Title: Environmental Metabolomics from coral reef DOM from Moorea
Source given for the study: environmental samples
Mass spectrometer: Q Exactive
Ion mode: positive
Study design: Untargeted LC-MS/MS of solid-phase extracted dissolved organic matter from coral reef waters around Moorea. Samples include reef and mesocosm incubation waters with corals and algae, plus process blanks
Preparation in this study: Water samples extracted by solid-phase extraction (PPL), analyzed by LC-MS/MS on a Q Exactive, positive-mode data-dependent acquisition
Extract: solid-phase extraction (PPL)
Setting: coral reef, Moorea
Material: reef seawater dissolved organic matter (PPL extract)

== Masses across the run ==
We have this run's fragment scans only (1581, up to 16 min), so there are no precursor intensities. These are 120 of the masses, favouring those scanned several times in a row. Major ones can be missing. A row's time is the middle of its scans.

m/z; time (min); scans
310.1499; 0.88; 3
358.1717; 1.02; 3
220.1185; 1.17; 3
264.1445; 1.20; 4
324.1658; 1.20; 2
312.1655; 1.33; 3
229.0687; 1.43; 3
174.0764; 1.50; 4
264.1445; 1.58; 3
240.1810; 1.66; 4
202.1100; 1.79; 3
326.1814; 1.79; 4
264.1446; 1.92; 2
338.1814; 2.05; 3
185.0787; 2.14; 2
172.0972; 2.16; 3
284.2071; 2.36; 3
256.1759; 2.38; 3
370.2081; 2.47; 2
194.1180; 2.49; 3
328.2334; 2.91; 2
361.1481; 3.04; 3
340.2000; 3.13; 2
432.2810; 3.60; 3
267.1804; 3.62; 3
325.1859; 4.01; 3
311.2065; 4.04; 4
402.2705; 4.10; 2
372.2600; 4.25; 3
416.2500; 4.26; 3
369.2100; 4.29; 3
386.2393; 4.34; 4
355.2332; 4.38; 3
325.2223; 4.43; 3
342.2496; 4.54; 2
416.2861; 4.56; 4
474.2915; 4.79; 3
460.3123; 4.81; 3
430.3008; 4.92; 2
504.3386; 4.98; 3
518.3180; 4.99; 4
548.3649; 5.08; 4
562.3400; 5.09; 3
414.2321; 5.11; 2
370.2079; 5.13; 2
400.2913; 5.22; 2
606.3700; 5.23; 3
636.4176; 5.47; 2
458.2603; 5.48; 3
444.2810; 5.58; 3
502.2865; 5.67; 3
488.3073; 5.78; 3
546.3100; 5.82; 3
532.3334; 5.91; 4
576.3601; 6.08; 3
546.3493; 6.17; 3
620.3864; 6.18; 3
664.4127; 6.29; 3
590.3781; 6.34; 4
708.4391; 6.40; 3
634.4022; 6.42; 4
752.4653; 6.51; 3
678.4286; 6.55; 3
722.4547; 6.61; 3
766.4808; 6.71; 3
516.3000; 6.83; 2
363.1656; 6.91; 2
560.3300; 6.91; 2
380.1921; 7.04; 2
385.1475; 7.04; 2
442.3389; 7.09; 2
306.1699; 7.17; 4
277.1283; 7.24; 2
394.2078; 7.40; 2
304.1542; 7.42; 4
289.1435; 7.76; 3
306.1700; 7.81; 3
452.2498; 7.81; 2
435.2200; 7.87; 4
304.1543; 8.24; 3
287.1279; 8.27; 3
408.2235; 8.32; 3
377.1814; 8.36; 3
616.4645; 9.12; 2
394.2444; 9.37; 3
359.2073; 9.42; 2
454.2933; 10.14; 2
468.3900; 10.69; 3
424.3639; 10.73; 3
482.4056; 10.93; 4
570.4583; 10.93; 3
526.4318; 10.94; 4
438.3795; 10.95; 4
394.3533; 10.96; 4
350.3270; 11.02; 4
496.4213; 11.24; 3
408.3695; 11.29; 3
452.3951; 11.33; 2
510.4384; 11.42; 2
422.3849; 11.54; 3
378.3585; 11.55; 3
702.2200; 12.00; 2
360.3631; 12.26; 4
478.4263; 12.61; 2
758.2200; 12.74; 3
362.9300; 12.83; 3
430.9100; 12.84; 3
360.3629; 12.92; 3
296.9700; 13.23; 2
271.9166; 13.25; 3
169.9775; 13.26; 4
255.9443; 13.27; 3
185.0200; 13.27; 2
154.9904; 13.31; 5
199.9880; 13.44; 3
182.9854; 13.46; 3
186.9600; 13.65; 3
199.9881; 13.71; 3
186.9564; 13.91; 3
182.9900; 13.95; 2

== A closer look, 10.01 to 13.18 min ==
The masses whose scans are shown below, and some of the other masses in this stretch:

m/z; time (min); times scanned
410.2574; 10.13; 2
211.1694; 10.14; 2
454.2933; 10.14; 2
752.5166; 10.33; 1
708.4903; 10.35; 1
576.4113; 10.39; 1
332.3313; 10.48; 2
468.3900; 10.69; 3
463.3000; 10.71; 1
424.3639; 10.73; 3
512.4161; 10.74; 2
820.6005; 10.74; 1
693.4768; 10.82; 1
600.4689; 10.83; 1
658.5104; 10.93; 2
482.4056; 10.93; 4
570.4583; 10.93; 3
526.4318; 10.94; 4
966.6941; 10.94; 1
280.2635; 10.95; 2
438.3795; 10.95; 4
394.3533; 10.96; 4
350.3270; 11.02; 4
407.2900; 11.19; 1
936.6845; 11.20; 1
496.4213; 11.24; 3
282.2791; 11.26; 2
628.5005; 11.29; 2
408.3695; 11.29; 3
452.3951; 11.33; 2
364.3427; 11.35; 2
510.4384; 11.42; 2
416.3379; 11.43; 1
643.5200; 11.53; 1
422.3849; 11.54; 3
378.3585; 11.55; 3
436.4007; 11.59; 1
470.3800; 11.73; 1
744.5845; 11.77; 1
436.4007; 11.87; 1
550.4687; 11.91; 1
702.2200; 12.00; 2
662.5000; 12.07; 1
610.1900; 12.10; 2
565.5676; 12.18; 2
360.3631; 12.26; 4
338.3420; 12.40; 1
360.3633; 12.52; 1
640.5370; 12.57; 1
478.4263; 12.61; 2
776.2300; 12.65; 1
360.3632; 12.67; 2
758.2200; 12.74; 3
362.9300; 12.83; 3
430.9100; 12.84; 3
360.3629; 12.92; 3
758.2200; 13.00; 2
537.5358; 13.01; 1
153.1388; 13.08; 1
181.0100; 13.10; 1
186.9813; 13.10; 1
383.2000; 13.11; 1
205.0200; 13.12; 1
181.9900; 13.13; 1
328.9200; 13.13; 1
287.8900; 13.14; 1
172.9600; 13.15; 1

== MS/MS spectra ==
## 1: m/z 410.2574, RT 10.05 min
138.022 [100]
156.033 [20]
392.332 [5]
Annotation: Ion C19H40NO6S+, likely [M+H]+ of C19H39NO6S; structure open. This scan alone may not settle the call. Confidence 0.75.
Assigned peaks: m/z 138.022 C3H8NO3S+; m/z 156.033 C3H10NO4S+

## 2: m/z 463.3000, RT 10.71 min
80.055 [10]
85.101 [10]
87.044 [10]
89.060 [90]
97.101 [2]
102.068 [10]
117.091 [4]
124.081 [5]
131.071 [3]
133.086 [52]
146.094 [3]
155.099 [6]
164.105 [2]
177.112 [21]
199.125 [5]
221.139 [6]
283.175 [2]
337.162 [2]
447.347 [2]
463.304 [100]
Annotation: By mass alone: 89.060 C4H9O2+, 87.044 C4H7O2+, 85.101 C6H13+. Commonly read as 89.060 (polyethylene glycol unit), though other structures fit. Formula: undetermined. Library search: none.

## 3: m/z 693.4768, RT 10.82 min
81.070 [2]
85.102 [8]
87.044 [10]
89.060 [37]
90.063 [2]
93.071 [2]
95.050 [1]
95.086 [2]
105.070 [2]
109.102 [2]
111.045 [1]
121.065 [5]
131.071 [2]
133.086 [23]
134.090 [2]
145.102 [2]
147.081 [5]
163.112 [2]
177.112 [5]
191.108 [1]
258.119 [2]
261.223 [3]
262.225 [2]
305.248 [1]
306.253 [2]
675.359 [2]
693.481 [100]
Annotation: Ion C34H70NaO12+, likely [M+Na]+ of C34H70O12; structure open. Confidence 0.85. Likely class: Organooxygen compounds. Another ion of the same compound would help confirm this.
Assigned peaks: m/z 81.070 C6H9+; m/z 85.102 C6H13+; m/z 87.044 C4H7O2+; m/z 89.060 C4H9O2+; m/z 93.071 C7H9+; m/z 95.086 C7H11+; m/z 105.070 C8H9+; m/z 109.102 C8H13+; m/z 121.065 C8H9O+; m/z 131.071 C6H11O3+; m/z 145.102 C11H13+; m/z 147.081 C10H11O+; m/z 163.112 C11H15O+; m/z 177.112 C8H17O4+; m/z 693.481 C34H70NaO12+ precursor

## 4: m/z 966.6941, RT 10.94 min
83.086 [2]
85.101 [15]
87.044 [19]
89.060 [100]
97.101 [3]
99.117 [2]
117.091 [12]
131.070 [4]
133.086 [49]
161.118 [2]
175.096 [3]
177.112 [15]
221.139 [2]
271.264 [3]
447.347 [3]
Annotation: [M+NH4]+ of C47H96O18; a weak lead is CCCCCCCCCCCCCOCCOCCOCCOCCOCCOCCOCCOCCOCCOCCOCCOCCOCCOCCOCCOCCOCCO or something close to it. Confidence 0.51.
Assigned peaks: m/z 85.101 C6H13+; m/z 87.044 C4H7O2+; m/z 89.060 C4H9O2+; m/z 117.091 C6H13O2+; m/z 131.070 C6H11O3+; m/z 177.112 C8H17O4+
Structure candidates for C47H96O18 [M+NH4]+, most likely first: CCCCCCCCCCCCCOCCOCCOCCOCCOCCOCCOCCOCCOCCOCCOCCOCCOCCOCCOCCOCCOCCO (0.30); CC(C)CCCCCCCCCCOCCOCCOCCOCCOCCOCCOCCOCCOCCOCCOCCOCCOCCOCCOCCOCCOCCO (0.11); not listed (0.59)

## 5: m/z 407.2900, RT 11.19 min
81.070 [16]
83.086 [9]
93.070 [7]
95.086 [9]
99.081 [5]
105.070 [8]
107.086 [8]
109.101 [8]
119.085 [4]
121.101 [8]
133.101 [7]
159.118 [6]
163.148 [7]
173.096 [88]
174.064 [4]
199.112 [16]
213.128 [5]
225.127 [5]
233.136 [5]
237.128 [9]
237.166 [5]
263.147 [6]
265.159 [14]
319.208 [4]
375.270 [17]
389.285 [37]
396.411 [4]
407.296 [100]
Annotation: By mass alone: 163.148 C12H19+, 159.118 C12H15+, 121.101 C9H13+, 109.101 C8H13+, 107.086 C8H11+, 105.070 C8H9+, 99.081 C6H11O+, 95.086 C7H11+, 93.070 C7H9+, 83.086 C6H11+, 81.070 C6H9+. Formula: undetermined. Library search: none.

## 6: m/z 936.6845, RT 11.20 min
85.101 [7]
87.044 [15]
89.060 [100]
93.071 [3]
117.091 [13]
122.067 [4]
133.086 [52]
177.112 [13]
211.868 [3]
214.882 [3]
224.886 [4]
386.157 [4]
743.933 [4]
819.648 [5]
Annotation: [M+NH4]+ of C46H94O17; a weak lead is CCCCCCCCCCCCCCOCCOCCOCCOCCOCCOCCOCCOCCOCCOCCOCCOCCOCCOCCOCCOCCO or something close to it. Confidence 0.52. Likely class: Organooxygen compounds.
Assigned peaks: m/z 85.101 C6H13+; m/z 87.044 C4H7O2+; m/z 89.060 C4H9O2+; m/z 117.091 C6H13O2+; m/z 177.112 C8H17O4+
Structure candidates for C46H94O17 [M+NH4]+, most likely first: CCCCCCCCCCCCCCOCCOCCOCCOCCOCCOCCOCCOCCOCCOCCOCCOCCOCCOCCOCCOCCO (0.41); not listed (0.59)

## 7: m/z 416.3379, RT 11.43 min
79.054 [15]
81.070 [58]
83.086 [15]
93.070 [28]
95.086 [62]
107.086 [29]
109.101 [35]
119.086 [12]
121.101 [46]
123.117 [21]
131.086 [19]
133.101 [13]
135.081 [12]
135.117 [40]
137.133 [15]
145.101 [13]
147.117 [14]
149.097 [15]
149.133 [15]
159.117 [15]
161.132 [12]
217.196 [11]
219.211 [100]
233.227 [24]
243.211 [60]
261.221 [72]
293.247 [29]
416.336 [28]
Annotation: Tentative composition C23H46NO5+. Another ion of the same compound would help confirm this. Confidence 0.83.
Assigned peaks: m/z 79.054 C6H7+; m/z 81.070 C6H9+; m/z 83.086 C6H11+; m/z 93.070 C7H9+; m/z 95.086 C7H11+; m/z 107.086 C8H11+; m/z 109.101 C8H13+; m/z 119.086 C9H11+; m/z 121.101 C9H13+; m/z 123.117 C9H15+; m/z 131.086 C10H11+; m/z 135.081 C9H11O+; m/z 135.117 C10H15+; m/z 137.133 C10H17+; m/z 145.101 C11H13+; m/z 147.117 C11H15+; m/z 149.097 C10H13O+; m/z 149.133 C11H17+; m/z 159.117 C12H15+; m/z 161.132 C12H17+; m/z 217.196 C16H25+; m/z 219.211 C16H27+; m/z 416.336 C23H46NO5+ precursor

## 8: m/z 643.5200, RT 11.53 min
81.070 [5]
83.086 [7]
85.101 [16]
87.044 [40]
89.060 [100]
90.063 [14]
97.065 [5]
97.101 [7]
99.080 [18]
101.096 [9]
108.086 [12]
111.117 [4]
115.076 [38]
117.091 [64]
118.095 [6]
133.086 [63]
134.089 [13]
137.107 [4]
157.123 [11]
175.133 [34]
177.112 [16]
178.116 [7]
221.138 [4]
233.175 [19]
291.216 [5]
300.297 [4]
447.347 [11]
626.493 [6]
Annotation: Ion C33H72NO10+, likely [M+NH4]+ of C33H68O10; structure open. Confidence 0.85. Likely class: Organooxygen compounds. The selected precursor is its M+1 isotope peak.

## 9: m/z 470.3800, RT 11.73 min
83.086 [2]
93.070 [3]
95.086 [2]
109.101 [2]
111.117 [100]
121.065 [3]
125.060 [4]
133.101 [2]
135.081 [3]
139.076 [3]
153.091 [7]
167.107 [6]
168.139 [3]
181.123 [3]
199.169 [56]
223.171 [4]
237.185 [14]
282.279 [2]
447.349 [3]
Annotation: By mass alone: 153.091 C9H13O2+, 111.117 C8H15+. Formula: undetermined. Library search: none.

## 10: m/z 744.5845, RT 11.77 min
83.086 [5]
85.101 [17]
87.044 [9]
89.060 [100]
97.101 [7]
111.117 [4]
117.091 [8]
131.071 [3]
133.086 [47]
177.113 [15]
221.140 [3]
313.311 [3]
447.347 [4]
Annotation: [M+NH4]+ of C38H78O12; a weak lead is CCCCCCCCCCCCCCCCOCCOCCOCCOCCOCCOCCOCCOCCOCCOCCOCCO or something close to it. Confidence 0.63. Likely class: Organooxygen compounds.
Assigned peaks: m/z 83.086 C6H11+; m/z 85.101 C6H13+; m/z 87.044 C4H7O2+; m/z 89.060 C4H9O2+; m/z 97.101 C7H13+; m/z 117.091 C6H13O2+; m/z 177.113 C8H17O4+

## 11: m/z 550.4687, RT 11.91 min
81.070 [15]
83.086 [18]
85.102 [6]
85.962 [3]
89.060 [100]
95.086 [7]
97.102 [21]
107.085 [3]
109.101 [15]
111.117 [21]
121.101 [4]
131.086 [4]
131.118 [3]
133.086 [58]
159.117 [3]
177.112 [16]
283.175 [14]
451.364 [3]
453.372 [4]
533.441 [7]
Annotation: [M+NH4]+ of C30H60O7; a weak lead is CCCCCCCCC=CCCCCCCCCOCCOCCOCCOCCOCCOCCO or something close to it. Confidence 0.57. Likely class: Organooxygen compounds.
Assigned peaks: m/z 81.070 C6H9+; m/z 83.086 C6H11+; m/z 85.102 C6H13+; m/z 95.086 C7H11+; m/z 97.102 C7H13+; m/z 109.101 C8H13+; m/z 111.117 C8H15+; m/z 131.086 C10H11+; m/z 283.175 C12H27O7+; m/z 533.441 C30H61O7+ (NH3 lost)

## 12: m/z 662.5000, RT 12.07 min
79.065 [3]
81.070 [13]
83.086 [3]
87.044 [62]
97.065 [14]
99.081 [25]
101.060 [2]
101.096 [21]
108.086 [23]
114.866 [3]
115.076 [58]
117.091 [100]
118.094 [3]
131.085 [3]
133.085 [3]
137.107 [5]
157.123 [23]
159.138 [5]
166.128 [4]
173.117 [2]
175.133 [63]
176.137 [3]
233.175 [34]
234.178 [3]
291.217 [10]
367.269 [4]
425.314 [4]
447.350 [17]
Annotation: Ranked ion formulas (unconfirmed): C39H68NO7+ 0.79. Top candidate: [M+H]+ of C39H67NO7. If C39H68NO7+: peaks explained: 367.269 C18H39O7+, 291.217 C15H31O5+, 233.175 C12H25O4+, 175.133 C9H19O3+, 159.138 C9H19O2+, 157.123 C9H17O2+, 117.091 C6H13O2+, 115.076 C6H11O2+, 101.096 C6H13O+, 99.081 C6H11O+, 97.065 C6H9O+, 87.044 C4H7O2+, 81.070 C6H9+. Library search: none.

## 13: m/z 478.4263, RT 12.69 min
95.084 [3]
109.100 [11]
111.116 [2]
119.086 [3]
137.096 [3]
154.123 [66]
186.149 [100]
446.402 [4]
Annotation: Ion C30H56NO3+, likely [M+H]+ of C30H55NO3; structure open. Confidence 0.88.
Assigned peaks: m/z 154.123 C9H16NO+; m/z 186.149 C10H20NO2+
Structure candidates for C30H55NO3 [M+H]+, most likely first: CCCCCCCCC=CCCCCCCCCCC(=O)NCC1(CC(=O)OC)CCCCC1 (in silico) (0.14); not listed (0.86)

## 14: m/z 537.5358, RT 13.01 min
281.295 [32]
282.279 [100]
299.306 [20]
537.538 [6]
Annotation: [M+H]+ of C34H68N2O2; a weak lead is N-[2-(hexadecanoylamino)ethyl]hexadecanamide, CCCCCCCCCCCCCCCC(=O)NCCNC(=O)CCCCCCCCCCCCCCC or something close to it. Confidence 0.51. Likely class: Fatty Acyls.
Assigned peaks: m/z 281.295 C18H37N2+; m/z 282.279 C18H36NO+; m/z 299.306 C18H39N2O+; m/z 537.538 C34H69N2O2+ precursor
Structure candidates for C34H68N2O2 [M+H]+, most likely first: N-[2-(hexadecanoylamino)ethyl]hexadecanamide, CCCCCCCCCCCCCCCC(=O)NCCNC(=O)CCCCCCCCCCCCCCC (0.44); 2-hexyl-N-[2-(2-hexyldecanoylamino)ethyl]decanamide, CCCCCCCCC(CCCCCC)C(=O)NCCNC(=O)C(CCCCCC)CCCCCCCC (0.04); not listed (0.52)

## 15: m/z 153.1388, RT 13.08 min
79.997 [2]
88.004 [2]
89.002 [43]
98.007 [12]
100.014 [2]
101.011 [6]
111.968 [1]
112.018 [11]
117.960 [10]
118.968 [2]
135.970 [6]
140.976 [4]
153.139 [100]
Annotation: Tentative composition C9H17N2+. Another ion of the same compound would help confirm this.

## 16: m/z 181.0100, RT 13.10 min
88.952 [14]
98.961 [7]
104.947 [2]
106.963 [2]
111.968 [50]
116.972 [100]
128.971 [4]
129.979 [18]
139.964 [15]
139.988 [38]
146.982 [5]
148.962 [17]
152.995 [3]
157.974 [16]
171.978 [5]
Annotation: Likely inorganic or metal-containing ion. Confidence 0.80.

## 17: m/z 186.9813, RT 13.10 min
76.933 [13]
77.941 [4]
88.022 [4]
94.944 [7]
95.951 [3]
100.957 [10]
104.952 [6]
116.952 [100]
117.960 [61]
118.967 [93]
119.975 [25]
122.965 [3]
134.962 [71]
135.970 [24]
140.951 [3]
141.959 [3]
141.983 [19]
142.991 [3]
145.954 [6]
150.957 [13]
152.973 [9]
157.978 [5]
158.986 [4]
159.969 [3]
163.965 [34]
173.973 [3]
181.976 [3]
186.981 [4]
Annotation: Likely inorganic or metal-containing ion. Confidence 0.80.

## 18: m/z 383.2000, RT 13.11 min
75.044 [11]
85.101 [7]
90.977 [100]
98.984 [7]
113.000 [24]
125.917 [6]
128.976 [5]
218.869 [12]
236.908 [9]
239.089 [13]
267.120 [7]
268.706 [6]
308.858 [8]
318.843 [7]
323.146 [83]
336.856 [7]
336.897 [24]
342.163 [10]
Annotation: By mass alone: 85.101 C6H13+, 75.044 C3H7O2+. Formula: undetermined. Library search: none.

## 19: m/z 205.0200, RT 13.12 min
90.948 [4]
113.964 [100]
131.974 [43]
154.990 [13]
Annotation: Likely inorganic or metal-containing ion. Confidence 0.80.

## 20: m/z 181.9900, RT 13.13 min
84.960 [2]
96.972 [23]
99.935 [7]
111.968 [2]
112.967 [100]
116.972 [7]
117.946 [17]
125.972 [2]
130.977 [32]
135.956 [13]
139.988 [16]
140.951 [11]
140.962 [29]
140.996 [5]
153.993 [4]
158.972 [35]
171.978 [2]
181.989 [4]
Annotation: Likely inorganic or metal-containing ion. Confidence 0.80.

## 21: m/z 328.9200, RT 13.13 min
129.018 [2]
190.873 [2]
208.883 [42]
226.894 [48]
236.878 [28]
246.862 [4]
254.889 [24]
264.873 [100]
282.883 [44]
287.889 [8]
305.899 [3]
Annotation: Likely inorganic or metal-containing ion. Confidence 0.80.

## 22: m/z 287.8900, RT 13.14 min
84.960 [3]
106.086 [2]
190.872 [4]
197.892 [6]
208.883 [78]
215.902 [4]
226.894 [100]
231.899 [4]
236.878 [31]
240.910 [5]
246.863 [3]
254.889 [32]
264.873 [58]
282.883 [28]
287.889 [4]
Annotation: Likely inorganic or metal-containing ion. Confidence 0.80.

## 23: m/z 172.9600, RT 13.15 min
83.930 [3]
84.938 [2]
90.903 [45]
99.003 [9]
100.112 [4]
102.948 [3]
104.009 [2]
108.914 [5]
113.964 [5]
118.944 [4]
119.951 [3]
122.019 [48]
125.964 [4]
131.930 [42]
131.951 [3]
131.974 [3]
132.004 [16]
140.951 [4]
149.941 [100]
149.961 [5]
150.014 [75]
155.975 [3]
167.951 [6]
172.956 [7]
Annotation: Likely inorganic or metal-containing ion. Confidence 0.80.

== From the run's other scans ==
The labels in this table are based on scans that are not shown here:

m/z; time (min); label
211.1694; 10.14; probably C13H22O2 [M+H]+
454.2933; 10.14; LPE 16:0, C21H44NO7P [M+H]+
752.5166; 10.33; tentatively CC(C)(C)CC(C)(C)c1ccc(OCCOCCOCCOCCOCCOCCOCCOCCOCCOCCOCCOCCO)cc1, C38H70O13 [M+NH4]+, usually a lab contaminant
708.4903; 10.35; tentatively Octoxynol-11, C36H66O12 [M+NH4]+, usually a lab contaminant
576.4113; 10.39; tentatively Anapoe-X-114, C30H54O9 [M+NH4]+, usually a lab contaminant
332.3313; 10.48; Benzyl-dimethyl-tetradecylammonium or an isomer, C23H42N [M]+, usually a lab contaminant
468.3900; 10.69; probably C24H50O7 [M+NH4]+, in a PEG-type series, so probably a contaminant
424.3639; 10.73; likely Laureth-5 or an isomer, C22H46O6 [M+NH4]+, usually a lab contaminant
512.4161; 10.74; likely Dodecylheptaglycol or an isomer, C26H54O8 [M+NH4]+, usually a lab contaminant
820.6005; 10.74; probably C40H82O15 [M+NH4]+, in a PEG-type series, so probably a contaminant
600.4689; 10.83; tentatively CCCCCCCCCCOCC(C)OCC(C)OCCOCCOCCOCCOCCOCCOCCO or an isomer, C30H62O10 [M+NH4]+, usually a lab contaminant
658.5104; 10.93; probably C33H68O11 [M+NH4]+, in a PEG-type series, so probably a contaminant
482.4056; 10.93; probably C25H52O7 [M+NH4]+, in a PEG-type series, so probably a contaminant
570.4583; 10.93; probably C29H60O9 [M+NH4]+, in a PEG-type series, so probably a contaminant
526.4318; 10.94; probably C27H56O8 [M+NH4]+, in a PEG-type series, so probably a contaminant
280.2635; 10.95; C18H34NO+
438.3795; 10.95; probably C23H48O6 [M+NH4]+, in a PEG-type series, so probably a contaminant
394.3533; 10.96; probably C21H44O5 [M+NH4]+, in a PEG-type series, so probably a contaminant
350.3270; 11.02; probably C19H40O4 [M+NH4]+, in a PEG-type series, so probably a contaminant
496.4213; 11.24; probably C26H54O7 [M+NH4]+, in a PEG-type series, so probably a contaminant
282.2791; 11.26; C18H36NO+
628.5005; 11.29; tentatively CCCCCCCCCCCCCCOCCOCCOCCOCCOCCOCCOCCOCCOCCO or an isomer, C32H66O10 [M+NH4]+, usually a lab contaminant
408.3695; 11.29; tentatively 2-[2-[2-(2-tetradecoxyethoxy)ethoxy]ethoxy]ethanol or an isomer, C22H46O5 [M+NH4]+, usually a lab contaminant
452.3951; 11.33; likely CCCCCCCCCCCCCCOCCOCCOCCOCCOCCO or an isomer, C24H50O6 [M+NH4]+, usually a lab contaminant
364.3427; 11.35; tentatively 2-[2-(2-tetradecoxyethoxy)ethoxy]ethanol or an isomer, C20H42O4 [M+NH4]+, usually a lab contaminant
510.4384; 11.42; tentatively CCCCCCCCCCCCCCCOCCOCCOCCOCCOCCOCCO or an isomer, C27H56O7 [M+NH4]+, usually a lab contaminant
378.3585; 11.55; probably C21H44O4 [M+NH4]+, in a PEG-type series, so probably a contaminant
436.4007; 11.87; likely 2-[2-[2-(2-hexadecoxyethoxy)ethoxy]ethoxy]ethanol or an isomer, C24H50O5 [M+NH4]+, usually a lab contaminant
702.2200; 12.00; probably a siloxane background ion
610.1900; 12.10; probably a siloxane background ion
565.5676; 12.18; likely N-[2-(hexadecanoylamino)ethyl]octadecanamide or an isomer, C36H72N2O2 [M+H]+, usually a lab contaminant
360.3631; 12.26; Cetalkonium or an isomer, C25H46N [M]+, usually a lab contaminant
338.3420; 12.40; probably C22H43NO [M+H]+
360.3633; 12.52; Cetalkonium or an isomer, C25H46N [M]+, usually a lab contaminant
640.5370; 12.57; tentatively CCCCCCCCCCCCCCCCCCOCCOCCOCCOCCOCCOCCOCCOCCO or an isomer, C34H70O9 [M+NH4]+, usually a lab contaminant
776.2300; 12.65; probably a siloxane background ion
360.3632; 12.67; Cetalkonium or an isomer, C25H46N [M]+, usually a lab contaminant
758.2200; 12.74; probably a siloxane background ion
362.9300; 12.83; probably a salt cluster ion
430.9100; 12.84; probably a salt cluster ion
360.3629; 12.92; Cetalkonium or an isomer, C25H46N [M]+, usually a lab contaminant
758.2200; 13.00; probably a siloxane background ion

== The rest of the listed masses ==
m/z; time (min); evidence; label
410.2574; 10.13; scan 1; probably C19H39NO6S [M+H]+
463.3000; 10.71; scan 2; unlabelled
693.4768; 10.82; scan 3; probably C34H70O12 [M+Na]+
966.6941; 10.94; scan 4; tentatively CCCCCCCCCCCCCOCCOCCOCCOCCOCCOCCOCCOCCOCCOCCOCCOCCOCCOCCOCCOCCOCCO or an isomer, C47H96O18 [M+NH4]+, usually a lab contaminant
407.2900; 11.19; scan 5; unlabelled
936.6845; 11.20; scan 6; tentatively CCCCCCCCCCCCCCOCCOCCOCCOCCOCCOCCOCCOCCOCCOCCOCCOCCOCCOCCOCCOCCO or an isomer, C46H94O17 [M+NH4]+, usually a lab contaminant
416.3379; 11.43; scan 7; tentatively C23H46NO5+
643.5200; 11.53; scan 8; perhaps an isotope peak of C33H72NO10+
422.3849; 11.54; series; probably an ethoxylated polymer, one of a series 44.026 Da apart in neutral mass
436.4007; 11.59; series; probably an ethoxylated polymer, one of a series 44.026 Da apart in neutral mass
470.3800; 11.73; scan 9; unlabelled
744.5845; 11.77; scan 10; tentatively CCCCCCCCCCCCCCCCOCCOCCOCCOCCOCCOCCOCCOCCOCCOCCOCCO or an isomer, C38H78O12 [M+NH4]+, usually a lab contaminant
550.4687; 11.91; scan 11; tentatively CCCCCCCCC=CCCCCCCCCOCCOCCOCCOCCOCCOCCO or an isomer, C30H60O7 [M+NH4]+, usually a lab contaminant
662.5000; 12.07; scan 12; unlabelled
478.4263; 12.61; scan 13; probably C30H55NO3 [M+H]+
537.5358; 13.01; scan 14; tentatively N-[2-(hexadecanoylamino)ethyl]hexadecanamide or an isomer, C34H68N2O2 [M+H]+, usually a lab contaminant
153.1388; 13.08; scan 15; tentatively C9H17N2+
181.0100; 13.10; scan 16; probably an inorganic or metal-containing ion
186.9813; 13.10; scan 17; probably an inorganic or metal-containing ion
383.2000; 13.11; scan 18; unlabelled
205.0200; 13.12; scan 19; probably an inorganic or metal-containing ion
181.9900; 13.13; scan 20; probably an inorganic or metal-containing ion
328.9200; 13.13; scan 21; probably an inorganic or metal-containing ion
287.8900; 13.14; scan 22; probably an inorganic or metal-containing ion
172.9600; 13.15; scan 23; probably an inorganic or metal-containing ion